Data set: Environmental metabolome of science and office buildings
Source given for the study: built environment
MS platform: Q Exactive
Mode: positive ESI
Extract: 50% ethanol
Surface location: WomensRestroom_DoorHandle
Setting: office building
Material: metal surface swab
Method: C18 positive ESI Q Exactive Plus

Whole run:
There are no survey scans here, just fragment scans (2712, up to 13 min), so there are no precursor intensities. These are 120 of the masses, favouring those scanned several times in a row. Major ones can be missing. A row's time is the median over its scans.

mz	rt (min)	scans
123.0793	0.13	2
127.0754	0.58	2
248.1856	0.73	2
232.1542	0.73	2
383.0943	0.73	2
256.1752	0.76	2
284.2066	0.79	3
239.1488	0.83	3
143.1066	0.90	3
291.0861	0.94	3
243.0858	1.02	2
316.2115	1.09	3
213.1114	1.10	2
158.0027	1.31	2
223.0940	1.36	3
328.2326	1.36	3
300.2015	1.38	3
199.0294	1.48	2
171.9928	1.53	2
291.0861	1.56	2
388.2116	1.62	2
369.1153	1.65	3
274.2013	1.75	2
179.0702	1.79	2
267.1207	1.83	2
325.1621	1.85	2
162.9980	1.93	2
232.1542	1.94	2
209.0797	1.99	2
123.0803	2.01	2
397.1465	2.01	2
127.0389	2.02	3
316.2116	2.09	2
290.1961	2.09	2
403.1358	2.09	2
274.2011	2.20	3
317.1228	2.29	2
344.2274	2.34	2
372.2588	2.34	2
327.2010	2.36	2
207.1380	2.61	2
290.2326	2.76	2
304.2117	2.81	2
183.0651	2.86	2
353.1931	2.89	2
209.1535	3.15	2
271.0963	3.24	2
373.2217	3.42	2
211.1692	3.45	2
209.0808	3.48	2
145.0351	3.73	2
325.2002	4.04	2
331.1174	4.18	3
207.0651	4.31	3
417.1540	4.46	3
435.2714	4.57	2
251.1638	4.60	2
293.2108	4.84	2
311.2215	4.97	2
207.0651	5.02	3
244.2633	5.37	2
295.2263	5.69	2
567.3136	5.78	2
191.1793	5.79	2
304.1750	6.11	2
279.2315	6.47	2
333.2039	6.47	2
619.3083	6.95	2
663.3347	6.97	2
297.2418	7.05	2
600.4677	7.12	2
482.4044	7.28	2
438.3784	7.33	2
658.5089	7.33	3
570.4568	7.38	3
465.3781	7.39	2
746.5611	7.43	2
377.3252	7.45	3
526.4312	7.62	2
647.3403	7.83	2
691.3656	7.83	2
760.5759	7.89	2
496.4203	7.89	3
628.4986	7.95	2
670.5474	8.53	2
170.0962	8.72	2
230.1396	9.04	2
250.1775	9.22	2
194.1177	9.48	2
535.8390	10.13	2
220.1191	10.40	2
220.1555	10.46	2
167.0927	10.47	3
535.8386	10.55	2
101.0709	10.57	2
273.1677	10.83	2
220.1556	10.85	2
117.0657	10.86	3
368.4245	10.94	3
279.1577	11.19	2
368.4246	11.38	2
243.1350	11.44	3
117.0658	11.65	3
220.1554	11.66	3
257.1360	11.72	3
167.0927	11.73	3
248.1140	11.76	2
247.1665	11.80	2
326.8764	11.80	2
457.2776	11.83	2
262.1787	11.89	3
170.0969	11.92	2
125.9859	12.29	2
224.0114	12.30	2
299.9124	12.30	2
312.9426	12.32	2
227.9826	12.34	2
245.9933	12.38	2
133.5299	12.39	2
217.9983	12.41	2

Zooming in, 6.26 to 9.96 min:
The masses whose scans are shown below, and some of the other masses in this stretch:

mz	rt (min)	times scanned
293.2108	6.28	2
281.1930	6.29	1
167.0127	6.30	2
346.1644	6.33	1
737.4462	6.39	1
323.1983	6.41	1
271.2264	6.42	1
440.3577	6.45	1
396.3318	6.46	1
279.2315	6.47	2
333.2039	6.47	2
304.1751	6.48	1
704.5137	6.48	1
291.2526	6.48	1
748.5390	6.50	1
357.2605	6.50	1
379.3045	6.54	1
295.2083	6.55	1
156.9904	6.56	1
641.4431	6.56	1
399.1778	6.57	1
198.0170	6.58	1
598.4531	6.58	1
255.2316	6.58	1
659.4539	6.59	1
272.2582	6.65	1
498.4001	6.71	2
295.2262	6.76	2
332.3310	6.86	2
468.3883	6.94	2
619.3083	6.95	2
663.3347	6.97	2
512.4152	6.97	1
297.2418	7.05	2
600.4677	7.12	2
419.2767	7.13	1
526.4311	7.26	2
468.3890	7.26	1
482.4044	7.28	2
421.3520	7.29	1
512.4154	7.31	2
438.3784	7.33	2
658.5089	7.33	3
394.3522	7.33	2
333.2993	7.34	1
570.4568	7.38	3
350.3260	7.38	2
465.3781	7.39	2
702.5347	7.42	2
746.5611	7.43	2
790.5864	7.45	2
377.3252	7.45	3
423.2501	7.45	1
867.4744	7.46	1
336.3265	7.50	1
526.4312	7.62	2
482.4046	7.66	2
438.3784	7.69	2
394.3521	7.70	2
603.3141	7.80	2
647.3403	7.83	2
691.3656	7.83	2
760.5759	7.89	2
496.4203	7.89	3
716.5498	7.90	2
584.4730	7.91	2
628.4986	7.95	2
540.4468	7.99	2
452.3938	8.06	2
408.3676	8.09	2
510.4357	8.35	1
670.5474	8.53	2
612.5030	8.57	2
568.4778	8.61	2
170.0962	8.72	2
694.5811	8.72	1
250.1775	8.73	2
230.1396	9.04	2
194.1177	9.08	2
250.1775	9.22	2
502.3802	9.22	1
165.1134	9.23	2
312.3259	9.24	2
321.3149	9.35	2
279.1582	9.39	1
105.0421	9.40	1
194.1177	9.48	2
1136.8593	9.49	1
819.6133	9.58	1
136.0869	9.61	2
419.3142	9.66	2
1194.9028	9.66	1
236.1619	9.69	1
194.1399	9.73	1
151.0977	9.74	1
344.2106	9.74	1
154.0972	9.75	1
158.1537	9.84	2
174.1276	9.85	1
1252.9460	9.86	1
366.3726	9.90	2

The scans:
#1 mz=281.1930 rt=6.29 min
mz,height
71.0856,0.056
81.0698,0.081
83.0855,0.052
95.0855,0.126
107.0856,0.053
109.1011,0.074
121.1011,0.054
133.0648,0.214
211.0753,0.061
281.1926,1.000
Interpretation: Low-mass fragments fit 121.1011 C9H13+, 109.1011 C8H13+, 107.0856 C8H11+, 95.0855 C7H11+, 83.0855 C6H11+, 81.0698 C6H9+, 71.0856 C5H11+. Tentative formulas, best first: C17H29OS+, score 0.31.

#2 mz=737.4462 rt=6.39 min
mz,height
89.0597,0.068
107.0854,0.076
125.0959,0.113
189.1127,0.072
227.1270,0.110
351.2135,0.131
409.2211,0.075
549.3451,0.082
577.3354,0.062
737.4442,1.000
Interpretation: Low-mass fragments fit 125.0959 C8H13O+, 107.0854 C8H11+, 89.0597 C4H9O2+. Possible markers: 89.0597 (polyethylene glycol unit).

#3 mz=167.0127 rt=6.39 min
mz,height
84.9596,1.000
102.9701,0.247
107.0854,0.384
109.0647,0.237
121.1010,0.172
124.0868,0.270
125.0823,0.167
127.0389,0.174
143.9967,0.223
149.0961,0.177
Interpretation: Reads as calcium adduct ion (CaC5H7N2O2+). Estimated probability 0.54.

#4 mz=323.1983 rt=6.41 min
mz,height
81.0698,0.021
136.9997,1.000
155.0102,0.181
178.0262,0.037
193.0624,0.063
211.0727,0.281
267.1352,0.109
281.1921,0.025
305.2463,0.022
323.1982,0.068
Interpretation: Likely butyl 3-dibutoxyphosphorylpropanoate, CCCCOC(=O)CCP(=O)(OCCCC)OCCCC (C15H31O5P, [M+H]+). Estimated probability 0.73. Class: Organic phosphonic acids and derivatives.
Peak assignments: 136.9997 = C3H6O4P+; 155.0102 = C3H8O5P+; 193.0624 = C7H14O4P+; 211.0727 = C7H16O5P+; 267.1352 = C11H24O5P+ (loss of C4H8); 323.1982 = C15H32O5P+ (precursor)
Possible structures for C15H31O5P [M+H]+ (probability): 73% butyl 3-dibutoxyphosphorylpropanoate, CCCCOC(=O)CCP(=O)(OCCCC)OCCCC; 27% none of these

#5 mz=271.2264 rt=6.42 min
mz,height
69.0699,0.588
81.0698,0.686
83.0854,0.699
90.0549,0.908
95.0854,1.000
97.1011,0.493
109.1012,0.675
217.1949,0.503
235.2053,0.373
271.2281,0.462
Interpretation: Ion C16H31O3+, likely [M+H]+ of C16H30O3; structure open. Estimated probability 0.86.
Peak assignments: 69.0699 = C5H9+; 81.0698 = C6H9+; 83.0854 = C6H11+; 95.0854 = C7H11+; 97.1011 = C7H13+; 109.1012 = C8H13+; 217.1949 = C16H25+ (loss of 3 H2O); 235.2053 = C16H27O+ (loss of 2 H2O); 271.2281 = C16H31O3+ (precursor)

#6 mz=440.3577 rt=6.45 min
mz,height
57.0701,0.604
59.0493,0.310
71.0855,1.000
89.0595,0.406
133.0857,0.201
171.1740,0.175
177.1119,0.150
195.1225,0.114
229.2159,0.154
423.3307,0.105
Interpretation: Tentatively CCCCCCCCCCOCCOCCOCCOCCOCCOCCO or a related isomer (C22H46O7, [M+NH4]+). Estimated probability 0.51. Class: Organooxygen compounds.
Peak assignments: 57.0701 = C4H9+; 59.0493 = C3H7O+; 71.0855 = C5H11+; 89.0595 = C4H9O2+; 133.0857 = C6H13O3+; 171.1740 = C11H23O+; 177.1119 = C8H17O4+; 195.1225 = C8H19O5+; 229.2159 = C14H29O2+; 423.3307 = C22H47O7+ (loss of NH3)
Possible structures for C22H46O7 [M+NH4]+ (probability): 13% CCCCCCCCCCOCCOCCOCCOCCOCCOCCO; 7% CCCCCCCCOCC(C)OCC(C)OCCOCCOCCOCCO (in silico); 80% none of these

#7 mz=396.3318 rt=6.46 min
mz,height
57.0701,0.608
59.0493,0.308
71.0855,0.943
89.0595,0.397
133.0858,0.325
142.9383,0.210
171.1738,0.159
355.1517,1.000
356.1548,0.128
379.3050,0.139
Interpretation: Composition C20H46NO6+; not identified further. Estimated probability 0.99.
Peak assignments: 57.0701 = C4H9+; 59.0493 = C3H7O+; 71.0855 = C5H11+; 89.0595 = C4H9O2+; 133.0858 = C6H13O3+; 171.1738 = C11H23O+; 379.3050 = C20H43O6+ (loss of NH3)

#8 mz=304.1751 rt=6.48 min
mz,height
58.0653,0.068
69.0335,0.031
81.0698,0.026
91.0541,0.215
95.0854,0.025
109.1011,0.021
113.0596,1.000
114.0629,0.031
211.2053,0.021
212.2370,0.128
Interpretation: Tentatively C=C(C)C(=O)OCCOCCOCCOC(=O)C(=C)C or a related isomer (C14H22O6, [M+NH4]+). Estimated probability 0.52. Class: Carboxylic acids and derivatives.
Peak assignments: 91.0541 = C7H7+; 113.0596 = C6H9O2+
Possible structures for C14H22O6 [M+NH4]+ (probability): 47% C=C(C)C(=O)OCCOCCOCCOC(=O)C(=C)C; 53% none of these

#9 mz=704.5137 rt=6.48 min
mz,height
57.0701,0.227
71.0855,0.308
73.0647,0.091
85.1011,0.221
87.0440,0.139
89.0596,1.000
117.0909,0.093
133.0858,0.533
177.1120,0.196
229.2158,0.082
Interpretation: Tentatively CCCCCCCCCCOCCOCCOCCOCCOCCOCCOCCOCCOCCOCCOCCOCCO or a related isomer (C34H70O13, [M+NH4]+). Estimated probability 0.52. Class: Organooxygen compounds.
Peak assignments: 57.0701 = C4H9+; 71.0855 = C5H11+; 73.0647 = C4H9O+; 85.1011 = C6H13+; 87.0440 = C4H7O2+; 89.0596 = C4H9O2+; 117.0909 = C6H13O2+; 133.0858 = C6H13O3+; 177.1120 = C8H17O4+; 229.2158 = C14H29O2+

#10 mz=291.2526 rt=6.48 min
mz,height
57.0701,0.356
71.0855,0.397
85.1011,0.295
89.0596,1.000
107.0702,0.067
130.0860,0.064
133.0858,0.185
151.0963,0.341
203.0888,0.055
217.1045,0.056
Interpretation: Tentatively 2-[2-(2-decoxyethoxy)ethoxy]ethanol, CCCCCCCCCCOCCOCCOCCO or a related isomer (C16H34O4, [M+H]+). Estimated probability 0.52. Class: Organooxygen compounds.
Peak assignments: 57.0701 = C4H9+; 71.0855 = C5H11+; 85.1011 = C6H13+; 107.0702 = C4H11O3+; 151.0963 = C6H15O4+

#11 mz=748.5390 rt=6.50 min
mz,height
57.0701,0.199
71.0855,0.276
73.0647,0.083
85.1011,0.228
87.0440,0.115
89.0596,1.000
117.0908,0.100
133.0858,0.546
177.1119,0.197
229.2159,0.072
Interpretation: Tentatively CCCCCCCCCCOCCOCCOCCOCCOCCOCCOCCOCCOCCOCCOCCOCCOCCO or a related isomer (C36H74O14, [M+NH4]+). Estimated probability 0.59. Class: Organooxygen compounds.
Peak assignments: 57.0701 = C4H9+; 71.0855 = C5H11+; 73.0647 = C4H9O+; 85.1011 = C6H13+; 87.0440 = C4H7O2+; 89.0596 = C4H9O2+; 117.0908 = C6H13O2+; 133.0858 = C6H13O3+; 177.1119 = C8H17O4+; 229.2159 = C14H29O2+

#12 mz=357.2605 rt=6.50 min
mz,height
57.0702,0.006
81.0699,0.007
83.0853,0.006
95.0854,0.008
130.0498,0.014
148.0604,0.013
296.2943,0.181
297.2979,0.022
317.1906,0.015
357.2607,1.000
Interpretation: Tentative composition C18H38NaO5+. This scan alone may not settle the call.

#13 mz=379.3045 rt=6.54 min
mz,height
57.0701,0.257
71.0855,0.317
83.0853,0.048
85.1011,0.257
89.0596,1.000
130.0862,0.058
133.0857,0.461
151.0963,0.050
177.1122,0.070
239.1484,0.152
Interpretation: Tentatively 2-[2-[2-[2-(2-decoxyethoxy)ethoxy]ethoxy]ethoxy]ethanol, CCCCCCCCCCOCCOCCOCCOCCOCCO or a related isomer (C20H42O6, [M+H]+). Estimated probability 0.62. Class: Organooxygen compounds.
Peak assignments: 57.0701 = C4H9+; 71.0855 = C5H11+; 83.0853 = C6H11+; 85.1011 = C6H13+; 89.0596 = C4H9O2+; 133.0857 = C6H13O3+; 151.0963 = C6H15O4+; 177.1122 = C8H17O4+; 239.1484 = C10H23O6+

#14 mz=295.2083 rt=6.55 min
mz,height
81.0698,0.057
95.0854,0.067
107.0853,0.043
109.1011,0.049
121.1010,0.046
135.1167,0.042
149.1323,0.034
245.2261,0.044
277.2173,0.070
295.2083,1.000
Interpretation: Low-mass fragments fit 149.1323 C11H17+, 135.1167 C10H15+, 121.1010 C9H13+, 109.1011 C8H13+, 107.0853 C8H11+, 95.0854 C7H11+, 81.0698 C6H9+.

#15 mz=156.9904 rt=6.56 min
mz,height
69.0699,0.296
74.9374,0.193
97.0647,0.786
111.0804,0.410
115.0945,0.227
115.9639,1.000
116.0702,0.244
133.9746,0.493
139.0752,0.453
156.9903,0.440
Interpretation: Unknown.

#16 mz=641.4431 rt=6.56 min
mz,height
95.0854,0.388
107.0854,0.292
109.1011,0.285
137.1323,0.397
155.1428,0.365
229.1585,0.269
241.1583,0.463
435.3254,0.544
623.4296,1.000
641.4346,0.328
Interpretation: Tentative formulas, best first: C39H61O7+, score 0.60. The first would be C39H60O7 as [M+H]+. If C39H61O7+: assigned ions: 623.4296 C39H59O6+, 435.3254 C30H43O2+, 241.1583 C17H21O+, 229.1585 C16H21O+, 155.1428 C10H19O+, 137.1323 C10H17+, 109.1011 C8H13+, 107.0854 C8H11+, 95.0854 C7H11+.

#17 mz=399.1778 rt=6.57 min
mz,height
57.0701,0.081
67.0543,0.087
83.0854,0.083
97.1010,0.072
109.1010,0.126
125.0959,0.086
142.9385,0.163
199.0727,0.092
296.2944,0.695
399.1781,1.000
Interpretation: Tentative composition C21H28NaO6+.

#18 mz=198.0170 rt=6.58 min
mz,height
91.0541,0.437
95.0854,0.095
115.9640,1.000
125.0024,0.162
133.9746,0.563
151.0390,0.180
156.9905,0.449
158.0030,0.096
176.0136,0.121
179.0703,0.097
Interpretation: Not annotated.

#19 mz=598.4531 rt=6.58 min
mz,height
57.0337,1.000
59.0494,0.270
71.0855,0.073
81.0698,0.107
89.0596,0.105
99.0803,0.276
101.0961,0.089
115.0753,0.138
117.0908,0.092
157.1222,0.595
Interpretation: Ion C30H64NO10+, likely [M+NH4]+ of C30H60O10; structure open. Estimated probability 0.79.
Peak assignments: 57.0337 = C3H5O+; 59.0494 = C3H7O+; 71.0855 = C5H11+; 81.0698 = C6H9+; 89.0596 = C4H9O2+; 99.0803 = C6H11O+; 101.0961 = C6H13O+; 115.0753 = C6H11O2+; 117.0908 = C6H13O2+; 157.1222 = C9H17O2+
Possible structures for C30H60O10 [M+NH4]+ (probability): 7% C=CCOCC(C)OCC(C)OCC(C)OCC(C)OCC(C)OCC(C)OCC(C)OCC(C)OCC(C)O (in silico); 4% C=CCOC(C)COC(C)COC(C)COC(C)COC(C)COC(C)COC(C)COC(C)COC(C)CO (in silico); 89% none of these

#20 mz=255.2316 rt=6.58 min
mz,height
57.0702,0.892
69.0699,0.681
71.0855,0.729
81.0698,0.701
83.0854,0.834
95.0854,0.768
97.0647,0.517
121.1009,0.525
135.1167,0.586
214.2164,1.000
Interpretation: Composition C16H31O2+; not identified further. Estimated probability 1.00. Class: Fatty Acyls.
Peak assignments: 57.0702 = C4H9+; 69.0699 = C5H9+; 71.0855 = C5H11+; 81.0698 = C6H9+; 83.0854 = C6H11+; 95.0854 = C7H11+; 97.0647 = C6H9O+; 121.1009 = C9H13+; 135.1167 = C10H15+

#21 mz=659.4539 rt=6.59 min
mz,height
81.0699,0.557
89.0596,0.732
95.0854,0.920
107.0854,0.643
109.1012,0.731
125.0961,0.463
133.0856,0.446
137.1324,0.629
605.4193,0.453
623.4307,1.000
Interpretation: Low-mass fragments fit 137.1324 C10H17+, 133.0856 C6H13O3+, 125.0961 C8H13O+, 109.1012 C8H13+, 107.0854 C8H11+, 95.0854 C7H11+, 89.0596 C4H9O2+, 81.0699 C6H9+. Possible markers: 133.0856 (polyethylene glycol unit), 89.0596 (polyethylene glycol unit).

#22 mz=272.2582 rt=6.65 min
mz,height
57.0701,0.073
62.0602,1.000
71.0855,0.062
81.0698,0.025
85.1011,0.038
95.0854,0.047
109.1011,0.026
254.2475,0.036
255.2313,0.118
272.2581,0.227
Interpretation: Putatively Myristoyl Ethanolamide (C16H33NO2, [M+H]+): CCCCCCCCCCCCCC(=O)NCCO Chain isomers are possible.
Peak assignments: 57.0701 = C4H9+; 62.0602 = C2H8NO+; 71.0855 = C5H11+; 81.0698 = C6H9+; 85.1011 = C6H13+; 95.0854 = C7H11+; 254.2475 = C16H32NO+ (loss of H2O); 272.2581 = C16H34NO2+ (precursor)

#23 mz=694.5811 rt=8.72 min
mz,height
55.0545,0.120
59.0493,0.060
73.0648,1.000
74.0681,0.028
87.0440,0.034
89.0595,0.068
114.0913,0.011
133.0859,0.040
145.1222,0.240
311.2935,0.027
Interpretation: Tentative composition C38H80NO9+. Estimated probability 0.68.
Peak assignments: 55.0545 = C4H7+; 59.0493 = C3H7O+; 73.0648 = C4H9O+; 145.1222 = C8H17O2+

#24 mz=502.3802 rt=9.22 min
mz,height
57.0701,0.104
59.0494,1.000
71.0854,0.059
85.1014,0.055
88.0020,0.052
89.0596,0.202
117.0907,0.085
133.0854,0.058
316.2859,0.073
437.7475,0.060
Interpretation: Low-mass fragments fit 133.0854 C6H13O3+, 117.0907 C6H13O2+, 89.0596 C4H9O2+, 85.1014 C6H13+, 71.0854 C5H11+, 59.0494 C3H7O+, 57.0701 C4H9+. Possible markers: 89.0596 (polyethylene glycol unit). Tentative formulas, best first: C31H53NO2P+, score 0.17.

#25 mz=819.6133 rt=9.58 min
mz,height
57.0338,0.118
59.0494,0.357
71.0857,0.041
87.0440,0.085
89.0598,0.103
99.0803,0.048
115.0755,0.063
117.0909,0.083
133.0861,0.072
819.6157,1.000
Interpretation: Low-mass fragments fit 133.0861 C6H13O3+, 117.0909 C6H13O2+, 115.0755 C6H11O2+, 99.0803 C6H11O+, 89.0598 C4H9O2+, 87.0440 C4H7O2+, 71.0857 C5H11+, 59.0494 C3H7O+, 57.0338 C3H5O+. Possible markers: 133.0861 (polyethylene glycol unit), 89.0598 (polyethylene glycol unit).

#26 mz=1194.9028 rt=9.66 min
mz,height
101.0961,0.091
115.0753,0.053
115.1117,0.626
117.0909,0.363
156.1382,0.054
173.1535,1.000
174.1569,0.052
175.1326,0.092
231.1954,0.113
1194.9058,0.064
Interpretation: Low-mass fragments fit 173.1535 C10H21O2+, 156.1382 C9H18NO+, 117.0909 C6H13O2+, 115.1117 C7H15O+, 115.0753 C6H11O2+, 101.0961 C6H13O+.

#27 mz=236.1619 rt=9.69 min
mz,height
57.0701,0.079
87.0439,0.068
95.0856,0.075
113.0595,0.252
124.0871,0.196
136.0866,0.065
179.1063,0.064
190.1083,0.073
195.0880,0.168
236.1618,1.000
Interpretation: Tentative composition C10H18N7+. This ion alone may not settle the call.

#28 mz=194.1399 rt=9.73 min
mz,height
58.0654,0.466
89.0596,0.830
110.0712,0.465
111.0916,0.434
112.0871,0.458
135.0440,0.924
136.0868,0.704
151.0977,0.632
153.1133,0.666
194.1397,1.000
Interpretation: Tentative composition C9H16N5+. Estimated probability 0.81.
Peak assignments: 58.0654 = C3H8N+; 110.0712 = C5H8N3+ (loss of C4H8N2); 111.0916 = C6H11N2+ (loss of C3H5N3); 112.0871 = C5H10N3+ (loss of C4H6N2); 136.0868 = C7H10N3+ (loss of C2H6N2); 151.0977 = C7H11N4+ (loss of C2H5N); 153.1133 = C7H13N4+ (loss of C2H3N); 194.1397 = C9H16N5+ (precursor)

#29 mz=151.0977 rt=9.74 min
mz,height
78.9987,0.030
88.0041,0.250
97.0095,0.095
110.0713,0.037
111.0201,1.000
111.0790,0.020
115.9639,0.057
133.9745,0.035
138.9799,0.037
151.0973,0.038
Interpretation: Composition C7H11N4+; not identified further. This scan alone may not settle the call. Much of the strong signal is not assigned to this ion.

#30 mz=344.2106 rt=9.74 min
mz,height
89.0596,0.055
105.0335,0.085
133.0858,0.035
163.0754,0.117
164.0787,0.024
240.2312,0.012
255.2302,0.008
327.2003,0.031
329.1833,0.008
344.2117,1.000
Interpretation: Low-mass fragments fit 133.0858 C6H13O3+, 89.0596 C4H9O2+. Possible markers: 133.0858 (polyethylene glycol unit), 89.0596 (polyethylene glycol unit).

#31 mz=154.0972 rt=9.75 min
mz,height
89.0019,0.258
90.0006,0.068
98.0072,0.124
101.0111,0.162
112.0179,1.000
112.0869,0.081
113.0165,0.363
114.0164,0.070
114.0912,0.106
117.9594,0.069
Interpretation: Ion C7H12N3O+, likely [M+H]+ of C7H11N3O; structure open. Much of the strong signal is not assigned to this ion.

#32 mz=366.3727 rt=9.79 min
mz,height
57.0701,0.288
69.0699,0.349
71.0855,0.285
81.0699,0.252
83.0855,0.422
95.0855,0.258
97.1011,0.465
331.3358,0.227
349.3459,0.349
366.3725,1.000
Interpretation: Ion C24H48NO+, likely [M+H]+ of C24H47NO; structure open. Estimated probability 0.95.
Peak assignments: 57.0701 = C4H9+; 69.0699 = C5H9+; 71.0855 = C5H11+; 81.0699 = C6H9+; 83.0855 = C6H11+; 95.0855 = C7H11+; 97.1011 = C7H13+; 331.3358 = C24H43+ (loss of H2O + NH3); 349.3459 = C24H45O+ (loss of NH3); 366.3725 = C24H48NO+ (precursor)

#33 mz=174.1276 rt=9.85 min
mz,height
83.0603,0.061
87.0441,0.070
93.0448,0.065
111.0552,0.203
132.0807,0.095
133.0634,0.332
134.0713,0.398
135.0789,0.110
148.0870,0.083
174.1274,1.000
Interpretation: Tentative composition C12H16N+. The call may need more than this one scan.

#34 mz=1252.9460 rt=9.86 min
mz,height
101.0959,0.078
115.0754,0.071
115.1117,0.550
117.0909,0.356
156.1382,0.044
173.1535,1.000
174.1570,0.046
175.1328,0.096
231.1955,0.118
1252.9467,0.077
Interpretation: Low-mass fragments fit 173.1535 C10H21O2+, 117.0909 C6H13O2+, 115.1117 C7H15O+, 115.0754 C6H11O2+, 101.0959 C6H13O+.

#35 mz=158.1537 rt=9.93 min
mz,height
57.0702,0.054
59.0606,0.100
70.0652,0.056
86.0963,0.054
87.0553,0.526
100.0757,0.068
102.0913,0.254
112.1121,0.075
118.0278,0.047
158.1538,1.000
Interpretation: Ion C9H20NO+, likely [M+H]+ of C9H19NO; structure open.

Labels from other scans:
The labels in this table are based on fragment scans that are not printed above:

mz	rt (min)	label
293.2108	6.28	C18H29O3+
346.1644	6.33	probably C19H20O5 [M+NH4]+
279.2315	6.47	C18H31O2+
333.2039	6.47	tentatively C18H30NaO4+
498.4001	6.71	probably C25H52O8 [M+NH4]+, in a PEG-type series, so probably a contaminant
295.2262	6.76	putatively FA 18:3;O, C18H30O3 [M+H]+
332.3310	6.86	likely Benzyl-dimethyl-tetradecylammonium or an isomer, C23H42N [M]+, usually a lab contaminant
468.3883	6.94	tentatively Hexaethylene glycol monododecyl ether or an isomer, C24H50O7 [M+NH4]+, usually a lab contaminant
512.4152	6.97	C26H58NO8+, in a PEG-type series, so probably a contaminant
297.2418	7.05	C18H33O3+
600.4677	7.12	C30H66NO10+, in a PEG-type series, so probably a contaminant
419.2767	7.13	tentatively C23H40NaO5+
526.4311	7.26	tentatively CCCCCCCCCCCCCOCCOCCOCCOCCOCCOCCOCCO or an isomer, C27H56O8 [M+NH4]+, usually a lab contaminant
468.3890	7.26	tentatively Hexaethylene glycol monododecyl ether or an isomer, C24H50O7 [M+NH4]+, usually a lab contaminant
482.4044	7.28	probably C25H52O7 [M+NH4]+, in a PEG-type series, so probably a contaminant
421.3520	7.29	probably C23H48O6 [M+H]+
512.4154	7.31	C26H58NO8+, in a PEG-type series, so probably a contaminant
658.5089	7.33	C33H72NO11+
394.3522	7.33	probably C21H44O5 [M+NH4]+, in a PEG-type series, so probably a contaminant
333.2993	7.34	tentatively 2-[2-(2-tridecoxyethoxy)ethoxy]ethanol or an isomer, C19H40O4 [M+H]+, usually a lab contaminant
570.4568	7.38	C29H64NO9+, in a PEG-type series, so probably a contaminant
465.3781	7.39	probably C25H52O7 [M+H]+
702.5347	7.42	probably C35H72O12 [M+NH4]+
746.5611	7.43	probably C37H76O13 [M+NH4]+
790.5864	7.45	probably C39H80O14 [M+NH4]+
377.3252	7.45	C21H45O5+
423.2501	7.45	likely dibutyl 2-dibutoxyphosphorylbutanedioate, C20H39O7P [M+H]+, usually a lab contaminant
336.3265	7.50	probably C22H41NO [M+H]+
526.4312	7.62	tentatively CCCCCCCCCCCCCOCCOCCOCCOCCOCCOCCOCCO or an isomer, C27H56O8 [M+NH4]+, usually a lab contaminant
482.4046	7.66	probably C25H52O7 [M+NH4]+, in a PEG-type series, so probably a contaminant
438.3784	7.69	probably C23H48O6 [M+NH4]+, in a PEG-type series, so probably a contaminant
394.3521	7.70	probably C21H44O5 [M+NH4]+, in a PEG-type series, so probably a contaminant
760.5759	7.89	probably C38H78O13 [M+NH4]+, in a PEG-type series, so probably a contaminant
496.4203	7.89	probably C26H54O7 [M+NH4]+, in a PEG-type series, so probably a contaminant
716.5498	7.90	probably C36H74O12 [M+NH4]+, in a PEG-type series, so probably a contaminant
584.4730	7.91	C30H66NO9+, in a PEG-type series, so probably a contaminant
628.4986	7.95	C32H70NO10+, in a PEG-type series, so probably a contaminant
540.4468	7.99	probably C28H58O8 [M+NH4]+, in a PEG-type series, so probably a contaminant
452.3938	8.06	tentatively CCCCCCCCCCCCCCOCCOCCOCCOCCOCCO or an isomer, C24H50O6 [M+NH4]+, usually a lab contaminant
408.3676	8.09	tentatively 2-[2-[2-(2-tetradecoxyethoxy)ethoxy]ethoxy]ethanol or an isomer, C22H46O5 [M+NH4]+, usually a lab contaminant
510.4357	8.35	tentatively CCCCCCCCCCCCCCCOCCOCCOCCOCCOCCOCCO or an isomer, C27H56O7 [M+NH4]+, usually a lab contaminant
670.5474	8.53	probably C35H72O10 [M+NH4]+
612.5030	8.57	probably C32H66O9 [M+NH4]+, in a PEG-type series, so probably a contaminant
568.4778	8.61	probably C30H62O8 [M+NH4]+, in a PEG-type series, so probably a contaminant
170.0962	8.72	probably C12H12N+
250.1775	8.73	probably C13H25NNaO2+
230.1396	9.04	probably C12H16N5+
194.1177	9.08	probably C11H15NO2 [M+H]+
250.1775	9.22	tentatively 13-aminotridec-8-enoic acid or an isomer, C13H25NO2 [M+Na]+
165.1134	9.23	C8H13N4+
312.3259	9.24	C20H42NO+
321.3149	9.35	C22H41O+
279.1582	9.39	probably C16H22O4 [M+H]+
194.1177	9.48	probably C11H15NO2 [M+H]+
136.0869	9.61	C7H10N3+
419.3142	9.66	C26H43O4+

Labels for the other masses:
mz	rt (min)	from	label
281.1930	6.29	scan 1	unassigned
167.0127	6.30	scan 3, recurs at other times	probably a calcium adduct ion (perhaps background, or a peak's tail)
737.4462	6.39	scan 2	unassigned
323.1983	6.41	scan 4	likely butyl 3-dibutoxyphosphorylpropanoate, C15H31O5P [M+H]+, usually a lab contaminant
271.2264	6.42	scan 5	probably C16H30O3 [M+H]+
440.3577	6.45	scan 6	tentatively CCCCCCCCCCOCCOCCOCCOCCOCCOCCO or an isomer, C22H46O7 [M+NH4]+, usually a lab contaminant
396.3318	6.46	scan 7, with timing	probably [M+NH4]+ of the molecule that gives 379.3045 (C20H42O6), usually a lab contaminant
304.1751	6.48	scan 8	tentatively C=C(C)C(=O)OCCOCCOCCOC(=O)C(=C)C or an isomer, C14H22O6 [M+NH4]+, usually a lab contaminant
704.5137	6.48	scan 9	tentatively CCCCCCCCCCOCCOCCOCCOCCOCCOCCOCCOCCOCCOCCOCCOCCO or an isomer, C34H70O13 [M+NH4]+, usually a lab contaminant
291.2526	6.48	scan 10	tentatively 2-[2-(2-decoxyethoxy)ethoxy]ethanol or an isomer, C16H34O4 [M+H]+, usually a lab contaminant
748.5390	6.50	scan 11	tentatively CCCCCCCCCCOCCOCCOCCOCCOCCOCCOCCOCCOCCOCCOCCOCCOCCO or an isomer, C36H74O14 [M+NH4]+, usually a lab contaminant
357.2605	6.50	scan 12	tentatively C18H38NaO5+
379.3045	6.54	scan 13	tentatively 2-[2-[2-[2-(2-decoxyethoxy)ethoxy]ethoxy]ethoxy]ethanol or an isomer, C20H42O6 [M+H]+, usually a lab contaminant
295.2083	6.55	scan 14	unassigned
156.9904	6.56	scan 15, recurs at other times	unassigned (perhaps background, or a peak's tail)
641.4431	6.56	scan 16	unassigned
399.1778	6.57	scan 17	tentatively C21H28NaO6+
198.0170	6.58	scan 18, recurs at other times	unassigned (perhaps background, or a peak's tail)
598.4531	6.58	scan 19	probably C30H60O10 [M+NH4]+
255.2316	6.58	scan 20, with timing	probably [M+H-NH3]+ of the molecule that gives 272.2582 (putatively Myristoyl Ethanolamide or an isomer)
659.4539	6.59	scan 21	unassigned
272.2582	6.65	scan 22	putatively Myristoyl Ethanolamide or an isomer, C16H33NO2 [M+H]+
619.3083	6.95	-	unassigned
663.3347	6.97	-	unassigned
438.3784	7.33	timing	probably [M+NH4]+ of the molecule that gives 421.3520 (C23H48O6)
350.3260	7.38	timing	probably [M+NH4]+ of the molecule that gives 333.2993 (tentatively 2-[2-(2-tridecoxyethoxy)ethoxy]ethanol or an isomer), usually a lab contaminant
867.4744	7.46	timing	probably [2M+Na]+ of the molecule that gives 423.2501 (likely dibutyl 2-dibutoxyphosphorylbutanedioate), usually a lab contaminant
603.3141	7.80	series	probably an ethoxylated polymer, in a series 44.026 Da apart in neutral mass
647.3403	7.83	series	probably an ethoxylated polymer, in a series 44.026 Da apart in neutral mass
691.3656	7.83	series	probably an ethoxylated polymer, in a series 44.026 Da apart in neutral mass
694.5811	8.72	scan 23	tentatively C38H80NO9+
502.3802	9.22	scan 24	unassigned
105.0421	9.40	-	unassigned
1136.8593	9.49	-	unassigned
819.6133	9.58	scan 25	unassigned
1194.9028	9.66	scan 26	unassigned
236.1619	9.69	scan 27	tentatively C10H18N7+
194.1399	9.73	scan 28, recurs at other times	tentatively C9H16N5+ (perhaps background, or a peak's tail)
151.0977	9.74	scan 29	probably C7H11N4+ (the spectrum may be mixed)
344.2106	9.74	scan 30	unassigned
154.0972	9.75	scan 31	probably C7H11N3O [M+H]+ (the spectrum may be mixed)
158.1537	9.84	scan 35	probably C9H19NO [M+H]+
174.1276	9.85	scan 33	tentatively C12H16N+
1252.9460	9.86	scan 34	unassigned
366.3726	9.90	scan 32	probably C24H47NO [M+H]+

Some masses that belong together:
- At 6.54 min, 2 masses probably come from one molecule, tentatively 2-[2-[2-[2-(2-decoxyethoxy)ethoxy]ethoxy]ethoxy]ethanol or an isomer (C20H42O6), usually a lab contaminant: 379.3045 [M+H]+ and 396.3318 [M+NH4]+.
- At 6.65 min, 2 masses probably come from one molecule, putatively Myristoyl Ethanolamide or an isomer (C16H33NO2): 272.2582 [M+H]+ and 255.2316 [M+H-NH3]+.
- At 7.29 min, 2 masses probably come from one molecule, C23H48O6: 421.3520 [M+H]+ and 438.3784 [M+NH4]+.
- At 7.34 min, 2 masses probably come from one molecule, tentatively 2-[2-(2-tridecoxyethoxy)ethoxy]ethanol or an isomer (C19H40O4), usually a lab contaminant: 333.2993 [M+H]+ and 350.3260 [M+NH4]+.
- At 7.45 min, 2 masses probably come from one molecule, likely dibutyl 2-dibutoxyphosphorylbutanedioate (C20H39O7P), usually a lab contaminant: 423.2501 [M+H]+ and 867.4744 [2M+Na]+.